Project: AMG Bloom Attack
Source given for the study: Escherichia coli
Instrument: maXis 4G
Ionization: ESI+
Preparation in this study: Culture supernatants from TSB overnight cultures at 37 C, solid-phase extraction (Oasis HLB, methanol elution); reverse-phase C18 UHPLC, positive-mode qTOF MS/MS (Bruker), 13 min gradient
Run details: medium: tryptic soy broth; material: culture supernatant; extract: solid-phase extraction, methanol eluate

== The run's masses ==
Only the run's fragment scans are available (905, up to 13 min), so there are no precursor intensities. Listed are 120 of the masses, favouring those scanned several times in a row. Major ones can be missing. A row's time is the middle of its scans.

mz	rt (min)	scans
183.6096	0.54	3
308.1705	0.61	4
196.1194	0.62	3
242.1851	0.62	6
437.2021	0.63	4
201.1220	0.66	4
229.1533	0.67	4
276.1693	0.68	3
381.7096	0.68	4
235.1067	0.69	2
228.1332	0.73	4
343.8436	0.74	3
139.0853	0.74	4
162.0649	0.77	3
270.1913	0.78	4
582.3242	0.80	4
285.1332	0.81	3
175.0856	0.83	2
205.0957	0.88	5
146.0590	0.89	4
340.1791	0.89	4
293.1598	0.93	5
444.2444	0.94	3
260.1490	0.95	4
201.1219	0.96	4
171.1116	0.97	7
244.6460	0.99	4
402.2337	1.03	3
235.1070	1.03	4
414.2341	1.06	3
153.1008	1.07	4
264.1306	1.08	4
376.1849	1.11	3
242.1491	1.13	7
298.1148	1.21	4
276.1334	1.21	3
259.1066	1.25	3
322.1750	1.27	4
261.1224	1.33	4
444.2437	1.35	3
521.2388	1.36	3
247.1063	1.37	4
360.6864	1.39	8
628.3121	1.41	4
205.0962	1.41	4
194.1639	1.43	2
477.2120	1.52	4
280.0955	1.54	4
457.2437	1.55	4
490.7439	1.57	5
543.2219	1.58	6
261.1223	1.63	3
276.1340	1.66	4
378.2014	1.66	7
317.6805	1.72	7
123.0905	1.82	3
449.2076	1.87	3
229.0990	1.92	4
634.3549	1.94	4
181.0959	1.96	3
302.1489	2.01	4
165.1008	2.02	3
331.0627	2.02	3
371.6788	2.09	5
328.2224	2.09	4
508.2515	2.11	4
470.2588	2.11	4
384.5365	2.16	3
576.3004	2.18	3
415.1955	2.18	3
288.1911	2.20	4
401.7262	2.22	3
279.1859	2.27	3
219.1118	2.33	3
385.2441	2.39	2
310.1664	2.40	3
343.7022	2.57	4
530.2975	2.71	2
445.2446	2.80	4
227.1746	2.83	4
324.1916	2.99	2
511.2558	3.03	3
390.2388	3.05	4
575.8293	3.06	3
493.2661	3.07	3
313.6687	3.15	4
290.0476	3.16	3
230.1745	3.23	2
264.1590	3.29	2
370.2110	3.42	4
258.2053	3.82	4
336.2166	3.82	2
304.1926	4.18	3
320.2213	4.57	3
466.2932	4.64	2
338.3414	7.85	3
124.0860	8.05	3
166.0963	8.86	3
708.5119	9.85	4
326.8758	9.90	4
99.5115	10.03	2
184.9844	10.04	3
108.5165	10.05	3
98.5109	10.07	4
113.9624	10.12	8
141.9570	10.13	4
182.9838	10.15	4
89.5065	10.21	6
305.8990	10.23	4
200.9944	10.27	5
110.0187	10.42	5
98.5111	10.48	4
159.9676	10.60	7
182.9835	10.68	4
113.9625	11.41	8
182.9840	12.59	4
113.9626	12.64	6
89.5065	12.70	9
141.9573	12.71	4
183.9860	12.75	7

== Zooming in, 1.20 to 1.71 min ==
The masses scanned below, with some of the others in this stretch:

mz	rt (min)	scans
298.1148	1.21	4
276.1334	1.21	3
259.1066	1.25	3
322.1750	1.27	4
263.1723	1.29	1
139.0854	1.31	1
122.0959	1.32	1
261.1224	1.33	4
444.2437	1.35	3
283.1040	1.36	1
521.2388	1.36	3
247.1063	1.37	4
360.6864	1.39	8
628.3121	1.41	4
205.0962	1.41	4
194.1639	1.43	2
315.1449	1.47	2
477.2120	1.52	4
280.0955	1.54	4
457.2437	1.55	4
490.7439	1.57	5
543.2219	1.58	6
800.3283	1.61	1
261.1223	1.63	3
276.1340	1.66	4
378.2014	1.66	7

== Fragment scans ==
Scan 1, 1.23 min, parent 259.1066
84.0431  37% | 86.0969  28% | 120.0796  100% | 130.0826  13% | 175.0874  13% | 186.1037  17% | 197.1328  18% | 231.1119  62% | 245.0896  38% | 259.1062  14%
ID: Ion C14H15N2O3+, likely [M+H]+ of C14H14N2O3; structure open. A better scan would help confirm this.
Fragment ions: 84.0431 = C4H6NO+ | 120.0796 = C8H10N+ | 175.0874 = C10H11N2O+ (loss of C4H4O2) | 231.1119 = C13H15N2O2+ (loss of CO) | 245.0896 = C13H13N2O3+ (loss of CH2) | 259.1062 = C14H15N2O3+ precursor

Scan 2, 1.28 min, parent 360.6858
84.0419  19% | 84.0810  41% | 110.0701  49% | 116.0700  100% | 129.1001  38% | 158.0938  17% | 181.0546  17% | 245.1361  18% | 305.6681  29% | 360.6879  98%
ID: Small ions: 116.0700 C5H10NO2+, 84.0810 C5H10N+. Formula: undetermined. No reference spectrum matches.

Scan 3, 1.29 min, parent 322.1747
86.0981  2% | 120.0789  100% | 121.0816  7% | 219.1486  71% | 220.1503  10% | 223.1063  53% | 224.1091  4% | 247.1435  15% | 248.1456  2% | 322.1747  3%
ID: [M+H]+ of C16H23N3O4; probably Val-Phe-Gly, CC(C)C(N)C(=O)NC(Cc1ccccc1)C(=O)NCC(=O)O or a near isomer. Class: Polypeptides.
Fragment ions: 120.0789 = C8H10N+ | 219.1486 = C13H19N2O+ | 223.1063 = C11H15N2O3+ (loss of C5H9NO) | 247.1435 = C14H19N2O2+ (loss of C2H5NO2) | 322.1747 = C16H24N3O4+ precursor

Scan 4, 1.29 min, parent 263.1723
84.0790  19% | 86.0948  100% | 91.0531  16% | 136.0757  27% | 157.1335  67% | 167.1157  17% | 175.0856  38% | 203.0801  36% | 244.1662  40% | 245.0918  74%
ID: Small ions: 86.0948 C5H12N+, 84.0790 C5H10N+. Formula: undetermined. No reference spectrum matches.

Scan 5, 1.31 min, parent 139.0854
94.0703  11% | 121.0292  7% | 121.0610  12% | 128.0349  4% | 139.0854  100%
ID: Tentative composition C7H11N2O+. A better scan would help confirm this.

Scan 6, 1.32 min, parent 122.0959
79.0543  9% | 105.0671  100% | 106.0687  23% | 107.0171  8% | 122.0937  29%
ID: Composition C8H12N+; not identified further. A better scan would help confirm this.

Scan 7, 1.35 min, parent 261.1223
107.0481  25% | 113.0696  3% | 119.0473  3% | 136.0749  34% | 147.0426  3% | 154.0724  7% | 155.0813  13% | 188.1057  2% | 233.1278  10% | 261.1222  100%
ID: C14H16N2O3, [M+H]+: cyclo(tyrosyl-prolyl) or an isomer (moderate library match). c1cc(CC2N=C(O)C3CCCN3C2=O)ccc1O.
Fragment ions: 107.0481 = C7H7O+ | 113.0696 = C5H9N2O+ | 119.0473 = C8H7O+ | 136.0749 = C8H10NO+ | 147.0426 = C9H7O2+ | 155.0813 = C7H11N2O2+ | 188.1057 = C12H14NO+ (loss of C2H3NO2) | 233.1278 = C13H17N2O2+ (loss of CO) | 261.1222 = C14H17N2O3+ precursor

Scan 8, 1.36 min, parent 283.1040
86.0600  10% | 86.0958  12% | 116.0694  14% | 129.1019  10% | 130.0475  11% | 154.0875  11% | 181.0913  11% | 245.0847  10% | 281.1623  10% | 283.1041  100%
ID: Elutes with scan 7, and the two masses fit one molecule, C14H16N2O3, as [M+H]+ there and [M+Na]+ here. So this ion is probably C14H16N2NaO3+.

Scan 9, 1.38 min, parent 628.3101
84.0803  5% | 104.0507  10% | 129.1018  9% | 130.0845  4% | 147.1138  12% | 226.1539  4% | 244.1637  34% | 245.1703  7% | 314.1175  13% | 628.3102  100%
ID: Ion C27H46N7O8S+, likely [M+H]+ of C27H45N7O8S; structure open. Class: Polypeptides.
Fragment ions: 84.0803 = C5H10N+ | 104.0507 = C7H6N+ | 129.1018 = C6H13N2O+ | 147.1138 = C6H15N2O2+ | 226.1539 = C11H20N3O2+ | 244.1637 = C11H22N3O3+ | 245.1703 = C9H21N6O2+ | 628.3102 = C27H46N7O8S+ precursor
Structure candidates for C27H45N7O8S [M+H]+, most likely first: CSCCC(NC(=O)C(C)NC(=O)C1CCC(=O)N1)C(=O)NC(C)C(=O)N1CCCC1C(=O)NC(CCCCN)C(=O)O (in silico) (20%) | not listed (80%)

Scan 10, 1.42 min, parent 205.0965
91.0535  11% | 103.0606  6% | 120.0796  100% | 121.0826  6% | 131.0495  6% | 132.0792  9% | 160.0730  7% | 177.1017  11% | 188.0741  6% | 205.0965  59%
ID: [M+H]+ of C11H12N2O2; a weak lead is O=C1CNC(=O)C(Cc2ccccc2)N1 or something close to it. Class: Carboxylic acids and derivatives.
Fragment ions: 91.0535 = C7H7+ | 120.0796 = C8H10N+ (loss of C3H3NO2) | 131.0495 = C9H7O+ (loss of C2H6N2O) | 132.0792 = C9H10N+ (loss of C2H3NO2) | 177.1017 = C10H13N2O+ (loss of CO) | 205.0965 = C11H13N2O2+ precursor

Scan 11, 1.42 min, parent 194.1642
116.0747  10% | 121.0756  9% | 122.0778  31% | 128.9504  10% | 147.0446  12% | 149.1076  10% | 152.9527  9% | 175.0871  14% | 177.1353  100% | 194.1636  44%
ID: Composition C11H20N3+; not identified further. A better scan would help confirm this.

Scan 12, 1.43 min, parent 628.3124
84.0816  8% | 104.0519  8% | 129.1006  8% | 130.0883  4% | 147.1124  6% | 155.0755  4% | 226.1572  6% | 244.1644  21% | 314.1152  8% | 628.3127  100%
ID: Ion C27H46N7O8S+, likely [M+H]+ of C27H45N7O8S; structure open. Class: Polypeptides. A better scan would help confirm this.
Fragment ions: 84.0816 = C5H10N+ | 104.0519 = C4H10NS+ | 147.1124 = C6H15N2O2+ | 226.1572 = C16H20N+ | 244.1644 = C11H22N3O3+ | 628.3127 = C27H46N7O8S+ precursor
Structure candidates for C27H45N7O8S [M+H]+, most likely first: CSCCC(NC(=O)C(C)NC(=O)C1CCC(=O)N1)C(=O)NC(C)C(=O)N1CCCC1C(=O)NC(CCCCN)C(=O)O (in silico) (18%) | not listed (82%)

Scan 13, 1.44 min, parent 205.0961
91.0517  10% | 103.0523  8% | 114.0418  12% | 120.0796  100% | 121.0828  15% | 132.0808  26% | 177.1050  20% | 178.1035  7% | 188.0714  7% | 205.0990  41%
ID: [M+H]+ of C11H12N2O2; a weak lead is O=C1CNC(=O)C(Cc2ccccc2)N1 or something close to it.
Fragment ions: 103.0523 = C8H7+ | 120.0796 = C8H10N+ (loss of C3H3NO2) | 132.0808 = C9H10N+ (loss of C2H3NO2) | 188.0714 = C11H10NO2+ (loss of NH3) | 205.0990 = C11H13N2O2+ precursor

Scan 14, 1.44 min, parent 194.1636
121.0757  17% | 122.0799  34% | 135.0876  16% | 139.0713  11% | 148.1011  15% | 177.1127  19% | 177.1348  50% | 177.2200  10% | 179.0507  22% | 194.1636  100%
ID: Composition C11H20N3+; not identified further. A better scan would help confirm this.

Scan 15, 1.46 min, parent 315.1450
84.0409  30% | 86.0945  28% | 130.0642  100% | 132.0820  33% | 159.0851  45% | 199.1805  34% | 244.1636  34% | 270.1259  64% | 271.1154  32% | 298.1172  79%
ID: Tentative composition C16H19N4O3+.
Fragment ions: 130.0642 = C9H8N+ | 132.0820 = C9H10N+ | 270.1259 = C15H16N3O2+ (loss of CH3NO) | 298.1172 = C16H16N3O3+ (loss of NH3)

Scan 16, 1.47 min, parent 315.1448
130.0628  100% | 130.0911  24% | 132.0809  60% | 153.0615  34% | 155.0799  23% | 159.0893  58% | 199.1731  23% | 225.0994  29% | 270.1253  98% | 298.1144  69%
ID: Tentative composition C16H19N4O3+. The call may need more than this one scan.
Fragment ions: 132.0809 = C9H10N+ | 155.0799 = C7H11N2O2+ | 270.1253 = C15H16N3O2+ (loss of CH3NO)
Structure candidates, most likely first: CC1OC(c2ccccc2O)=NC1C(=O)NCCc1c[nH]cn1 as [M+H]+ (22%) | CC(O)C(NC(=O)c1ccccc1O)C(=O)NCCc1cnc[nH]1 as [M+H-H2O]+ (16%) | not listed (62%)

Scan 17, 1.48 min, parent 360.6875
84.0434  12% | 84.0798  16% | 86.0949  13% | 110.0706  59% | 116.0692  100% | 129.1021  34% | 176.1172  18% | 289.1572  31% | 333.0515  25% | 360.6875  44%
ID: Small ions: 116.0692 C5H10NO2+, 86.0949 C5H12N+, 84.0798 C5H10N+. Formula: undetermined. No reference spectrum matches.

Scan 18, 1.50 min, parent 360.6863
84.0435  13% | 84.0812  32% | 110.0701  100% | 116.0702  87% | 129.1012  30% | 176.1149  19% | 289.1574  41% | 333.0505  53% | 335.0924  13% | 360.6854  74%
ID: Small ions: 116.0702 C5H10NO2+, 84.0812 C5H10N+. Formula: undetermined. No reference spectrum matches.

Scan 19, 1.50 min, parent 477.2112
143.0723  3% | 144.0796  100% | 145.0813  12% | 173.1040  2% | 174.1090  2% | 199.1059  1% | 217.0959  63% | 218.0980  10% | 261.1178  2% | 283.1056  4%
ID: Tentative composition C26H29N4O5+.
Fragment ions: 144.0796 = C10H10N+ | 217.0959 = C12H13N2O2+

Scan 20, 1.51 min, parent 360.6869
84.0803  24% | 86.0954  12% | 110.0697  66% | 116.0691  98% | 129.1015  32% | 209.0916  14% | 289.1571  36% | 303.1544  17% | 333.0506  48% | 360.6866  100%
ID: Small ions: 116.0691 C5H10NO2+, 86.0954 C5H12N+, 84.0803 C5H10N+. Formula: undetermined. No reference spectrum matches.

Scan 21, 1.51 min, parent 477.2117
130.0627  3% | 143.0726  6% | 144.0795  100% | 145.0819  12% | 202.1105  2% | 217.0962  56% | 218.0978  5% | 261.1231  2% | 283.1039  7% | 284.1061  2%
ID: Tentative composition C26H29N4O5+.
Fragment ions: 144.0795 = C10H10N+ | 217.0962 = C12H13N2O2+ | 283.1039 = C11H15N4O5+

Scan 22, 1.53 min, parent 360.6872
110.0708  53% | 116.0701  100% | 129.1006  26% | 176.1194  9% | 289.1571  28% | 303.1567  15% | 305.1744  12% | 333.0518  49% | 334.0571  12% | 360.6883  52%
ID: Small ions: 116.0701 C5H10NO2+. Formula: undetermined. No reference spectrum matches.

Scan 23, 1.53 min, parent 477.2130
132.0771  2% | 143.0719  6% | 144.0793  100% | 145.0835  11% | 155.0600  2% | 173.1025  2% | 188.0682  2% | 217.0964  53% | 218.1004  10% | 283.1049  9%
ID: Tentative composition C26H29N4O5+.
Fragment ions: 144.0793 = C10H10N+ | 217.0964 = C12H13N2O2+

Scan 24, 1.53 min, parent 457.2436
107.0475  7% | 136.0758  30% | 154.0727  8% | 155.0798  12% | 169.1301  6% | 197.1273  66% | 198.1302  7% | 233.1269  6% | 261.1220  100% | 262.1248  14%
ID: [M+H]+ of C24H32N4O5; a weak lead is Mabetailiamide, CC(C)C1NC(=O)C2CCCN2C(=O)C(Cc2ccc(O)cc2)NC(=O)C2CCCN2C1=O or something close to it. Class: Carboxylic acids and derivatives.
Fragment ions: 136.0758 = C8H10NO+ | 155.0798 = C7H11N2O2+ | 197.1273 = C10H17N2O2+ | 233.1269 = C13H17N2O2+ | 261.1220 = C14H17N2O3+

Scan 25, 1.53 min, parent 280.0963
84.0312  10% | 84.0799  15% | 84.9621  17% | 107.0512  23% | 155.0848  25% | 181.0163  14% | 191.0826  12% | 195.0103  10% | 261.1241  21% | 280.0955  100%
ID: Small ions: 84.0799 C5H10N+. Formula: undetermined. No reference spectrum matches.

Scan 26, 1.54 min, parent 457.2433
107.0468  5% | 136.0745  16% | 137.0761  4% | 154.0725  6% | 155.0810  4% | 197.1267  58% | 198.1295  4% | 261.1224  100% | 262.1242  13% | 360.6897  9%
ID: [M+H]+ of C24H32N4O5; a weak lead is Mabetailiamide, CC(C)C1NC(=O)C2CCCN2C(=O)C(Cc2ccc(O)cc2)NC(=O)C2CCCN2C1=O or something close to it.
Fragment ions: 136.0745 = C8H10NO+ | 155.0810 = C7H11N2O2+ | 197.1267 = C10H17N2O2+ | 261.1224 = C14H17N2O3+

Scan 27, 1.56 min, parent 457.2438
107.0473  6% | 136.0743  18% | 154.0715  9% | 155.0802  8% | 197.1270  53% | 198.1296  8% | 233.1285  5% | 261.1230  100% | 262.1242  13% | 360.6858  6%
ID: [M+H]+ of C24H32N4O5; a weak lead is Mabetailiamide, CC(C)C1NC(=O)C2CCCN2C(=O)C(Cc2ccc(O)cc2)NC(=O)C2CCCN2C1=O or something close to it. Class: Carboxylic acids and derivatives.
Fragment ions: 136.0743 = C8H10NO+ | 154.0715 = C4H12NO5+ | 155.0802 = C7H11N2O2+ | 197.1270 = C10H17N2O2+ | 233.1285 = C13H17N2O2+ | 261.1230 = C14H17N2O3+

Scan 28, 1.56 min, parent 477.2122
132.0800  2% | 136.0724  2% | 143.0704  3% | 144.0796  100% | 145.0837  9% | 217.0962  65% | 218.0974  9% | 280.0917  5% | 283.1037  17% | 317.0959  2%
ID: Tentative composition C26H29N4O5+.
Fragment ions: 144.0796 = C10H10N+ | 217.0962 = C12H13N2O2+ | 280.0917 = C12H14N3O5+ | 283.1037 = C11H15N4O5+

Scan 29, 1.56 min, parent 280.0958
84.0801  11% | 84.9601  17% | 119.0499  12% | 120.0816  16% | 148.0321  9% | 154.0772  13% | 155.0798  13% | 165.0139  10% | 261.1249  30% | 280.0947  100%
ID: Small ions: 84.0801 C5H10N+. Formula: undetermined. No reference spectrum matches.

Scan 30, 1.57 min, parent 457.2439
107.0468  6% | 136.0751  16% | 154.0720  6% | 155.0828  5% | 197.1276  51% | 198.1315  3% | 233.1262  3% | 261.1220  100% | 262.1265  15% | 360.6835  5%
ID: [M+H]+ of C24H32N4O5; a weak lead is Mabetailiamide, CC(C)C1NC(=O)C2CCCN2C(=O)C(Cc2ccc(O)cc2)NC(=O)C2CCCN2C1=O or something close to it.
Fragment ions: 136.0751 = C8H10NO+ | 154.0720 = C4H12NO5+ | 155.0828 = C7H11N2O2+ | 197.1276 = C10H17N2O2+ | 261.1220 = C14H17N2O3+

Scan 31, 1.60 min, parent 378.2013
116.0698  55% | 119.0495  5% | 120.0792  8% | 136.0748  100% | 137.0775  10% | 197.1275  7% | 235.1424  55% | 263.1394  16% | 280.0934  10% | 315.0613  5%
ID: Ion C19H28N3O5+, likely [M+H]+ of C19H27N3O5; structure open. Class: Carboxylic acids and derivatives.
Fragment ions: 116.0698 = C5H10NO2+ | 119.0495 = C8H7O+ | 120.0792 = C8H10N+ | 136.0748 = C8H10NO+ | 197.1275 = C10H17N2O2+ | 235.1424 = C13H19N2O2+ | 263.1394 = C14H19N2O3+ | 280.0934 = C12H14N3O5+ (loss of C7H14)
Structure candidates for C19H27N3O5 [M+H]+, most likely first: Val-Tyr-Pro, CC(C)C(N)C(=O)NC(Cc1ccc(O)cc1)C(=O)N1CCCC1C(=O)O (27%) | Tyr-Val-Pro, CC(C)C(NC(=O)C(N)Cc1ccc(O)cc1)C(=O)N1CCCC1C(=O)O (20%) | not listed (53%)

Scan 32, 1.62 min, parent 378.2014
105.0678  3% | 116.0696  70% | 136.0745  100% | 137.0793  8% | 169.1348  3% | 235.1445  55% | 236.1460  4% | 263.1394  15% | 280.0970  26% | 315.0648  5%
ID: [M+H]+ of C19H27N3O5; a weak lead is Tyr-Val-Pro, CC(C)C(NC(=O)C(N)Cc1ccc(O)cc1)C(=O)N1CCCC1C(=O)O or something close to it. Class: Carboxylic acids and derivatives.
Fragment ions: 116.0696 = C5H10NO2+ | 136.0745 = C8H10NO+ | 235.1445 = C13H19N2O2+ | 263.1394 = C14H19N2O3+

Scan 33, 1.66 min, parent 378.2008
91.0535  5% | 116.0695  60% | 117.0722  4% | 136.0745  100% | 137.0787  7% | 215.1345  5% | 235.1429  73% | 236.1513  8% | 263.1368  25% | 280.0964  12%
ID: [M+H]+ of C19H27N3O5; a weak lead is Tyr-Val-Pro, CC(C)C(NC(=O)C(N)Cc1ccc(O)cc1)C(=O)N1CCCC1C(=O)O or something close to it. Class: Carboxylic acids and derivatives.
Fragment ions: 91.0535 = C7H7+ | 116.0695 = C5H10NO2+ | 136.0745 = C8H10NO+ | 235.1429 = C13H19N2O2+ | 263.1368 = C14H19N2O3+

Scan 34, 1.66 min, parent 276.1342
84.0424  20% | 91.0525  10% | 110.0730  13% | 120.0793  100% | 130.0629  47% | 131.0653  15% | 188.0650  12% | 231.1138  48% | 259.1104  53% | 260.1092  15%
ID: [M+H]+ of C14H17N3O3; probably Cyclo(S-Phe-S-Gln), NC(=O)CCC1NC(=O)C(Cc2ccccc2)NC1=O or a near isomer. Class: Carboxylic acids and derivatives.
Fragment ions: 91.0525 = C7H7+ | 120.0793 = C8H10N+ | 231.1138 = C13H15N2O2+ (loss of CH3NO)

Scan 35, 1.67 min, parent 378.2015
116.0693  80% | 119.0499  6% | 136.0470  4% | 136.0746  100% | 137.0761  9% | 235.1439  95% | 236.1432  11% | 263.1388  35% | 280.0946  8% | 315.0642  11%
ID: [M+H]+ of C19H27N3O5; a weak lead is Tyr-Val-Pro, CC(C)C(NC(=O)C(N)Cc1ccc(O)cc1)C(=O)N1CCCC1C(=O)O or something close to it.
Fragment ions: 116.0693 = C5H10NO2+ | 119.0499 = C8H7O+ | 136.0746 = C8H10NO+ | 235.1439 = C13H19N2O2+ | 236.1432 = C17H18N+ | 263.1388 = C14H19N2O3+ | 280.0946 = C12H14N3O5+ (loss of C7H14)

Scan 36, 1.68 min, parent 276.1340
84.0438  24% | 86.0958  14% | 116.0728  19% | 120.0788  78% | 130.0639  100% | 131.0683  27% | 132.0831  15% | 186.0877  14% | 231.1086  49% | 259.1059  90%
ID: [M+H]+ of C14H17N3O3; a weak lead is Cyclo(S-Phe-S-Gln), NC(=O)CCC1NC(=O)C(Cc2ccccc2)NC1=O or something close to it. Class: Carboxylic acids and derivatives.
Fragment ions: 84.0438 = C4H6NO+ | 86.0958 = C5H12N+ | 120.0788 = C8H10N+ | 130.0639 = C9H8N+ | 186.0877 = C7H12N3O3+ (loss of C7H6) | 259.1059 = C14H15N2O3+ (loss of NH3)

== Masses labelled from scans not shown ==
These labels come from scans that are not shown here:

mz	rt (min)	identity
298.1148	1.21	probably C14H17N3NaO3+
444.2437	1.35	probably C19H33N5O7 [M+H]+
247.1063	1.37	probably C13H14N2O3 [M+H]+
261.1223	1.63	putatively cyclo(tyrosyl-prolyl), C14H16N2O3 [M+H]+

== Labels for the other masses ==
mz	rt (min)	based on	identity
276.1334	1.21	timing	probably [M+NH4]+ of the molecule that gives 259.1066 (C14H14N2O3)
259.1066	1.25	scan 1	probably C14H14N2O3 [M+H]+
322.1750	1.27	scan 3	likely Val-Phe-Gly or an isomer, C16H23N3O4 [M+H]+
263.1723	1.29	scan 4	unknown
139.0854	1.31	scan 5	tentatively C7H11N2O+
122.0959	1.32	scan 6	probably C8H12N+
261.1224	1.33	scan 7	tentatively cyclo(tyrosyl-prolyl) or an isomer, C14H16N2O3 [M+H]+
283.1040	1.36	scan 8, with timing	probably [M+Na]+ of the molecule that gives 261.1224 (tentatively cyclo(tyrosyl-prolyl) or an isomer)
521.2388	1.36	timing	probably [2M+H]+ of the molecule that gives 261.1224 (tentatively cyclo(tyrosyl-prolyl) or an isomer)
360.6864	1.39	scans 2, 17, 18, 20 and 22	unknown
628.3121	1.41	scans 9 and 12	probably C27H45N7O8S [M+H]+
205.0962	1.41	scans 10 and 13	tentatively O=C1CNC(=O)C(Cc2ccccc2)N1 or an isomer, C11H12N2O2 [M+H]+
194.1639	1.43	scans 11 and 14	probably C11H20N3+
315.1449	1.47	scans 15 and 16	tentatively C16H19N4O3+
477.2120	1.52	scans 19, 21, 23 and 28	tentatively C26H29N4O5+
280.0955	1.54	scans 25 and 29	unknown
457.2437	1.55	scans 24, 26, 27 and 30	tentatively Mabetailiamide or an isomer, C24H32N4O5 [M+H]+
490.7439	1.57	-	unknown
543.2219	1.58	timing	probably [2M+Na]+ of the molecule that gives 261.1223 (putatively cyclo(tyrosyl-prolyl))
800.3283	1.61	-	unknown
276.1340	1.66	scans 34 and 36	likely Cyclo(S-Phe-S-Gln) or an isomer, C14H17N3O3 [M+H]+
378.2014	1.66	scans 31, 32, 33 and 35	tentatively Tyr-Val-Pro or an isomer, C19H27N3O5 [M+H]+

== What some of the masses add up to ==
- At 1.25 min, 2 masses probably come from one molecule, C14H14N2O3: 259.1066 [M+H]+ and 276.1334 [M+NH4]+.
- At 1.33 min, 3 masses probably come from one molecule, tentatively cyclo(tyrosyl-prolyl) or an isomer (C14H16N2O3): 261.1224 [M+H]+, 283.1040 [M+Na]+ and 521.2388 [2M+H]+.
- At 1.63 min, 2 masses probably come from one molecule, putatively cyclo(tyrosyl-prolyl) (C14H16N2O3): 261.1223 [M+H]+ and 543.2219 [2M+Na]+.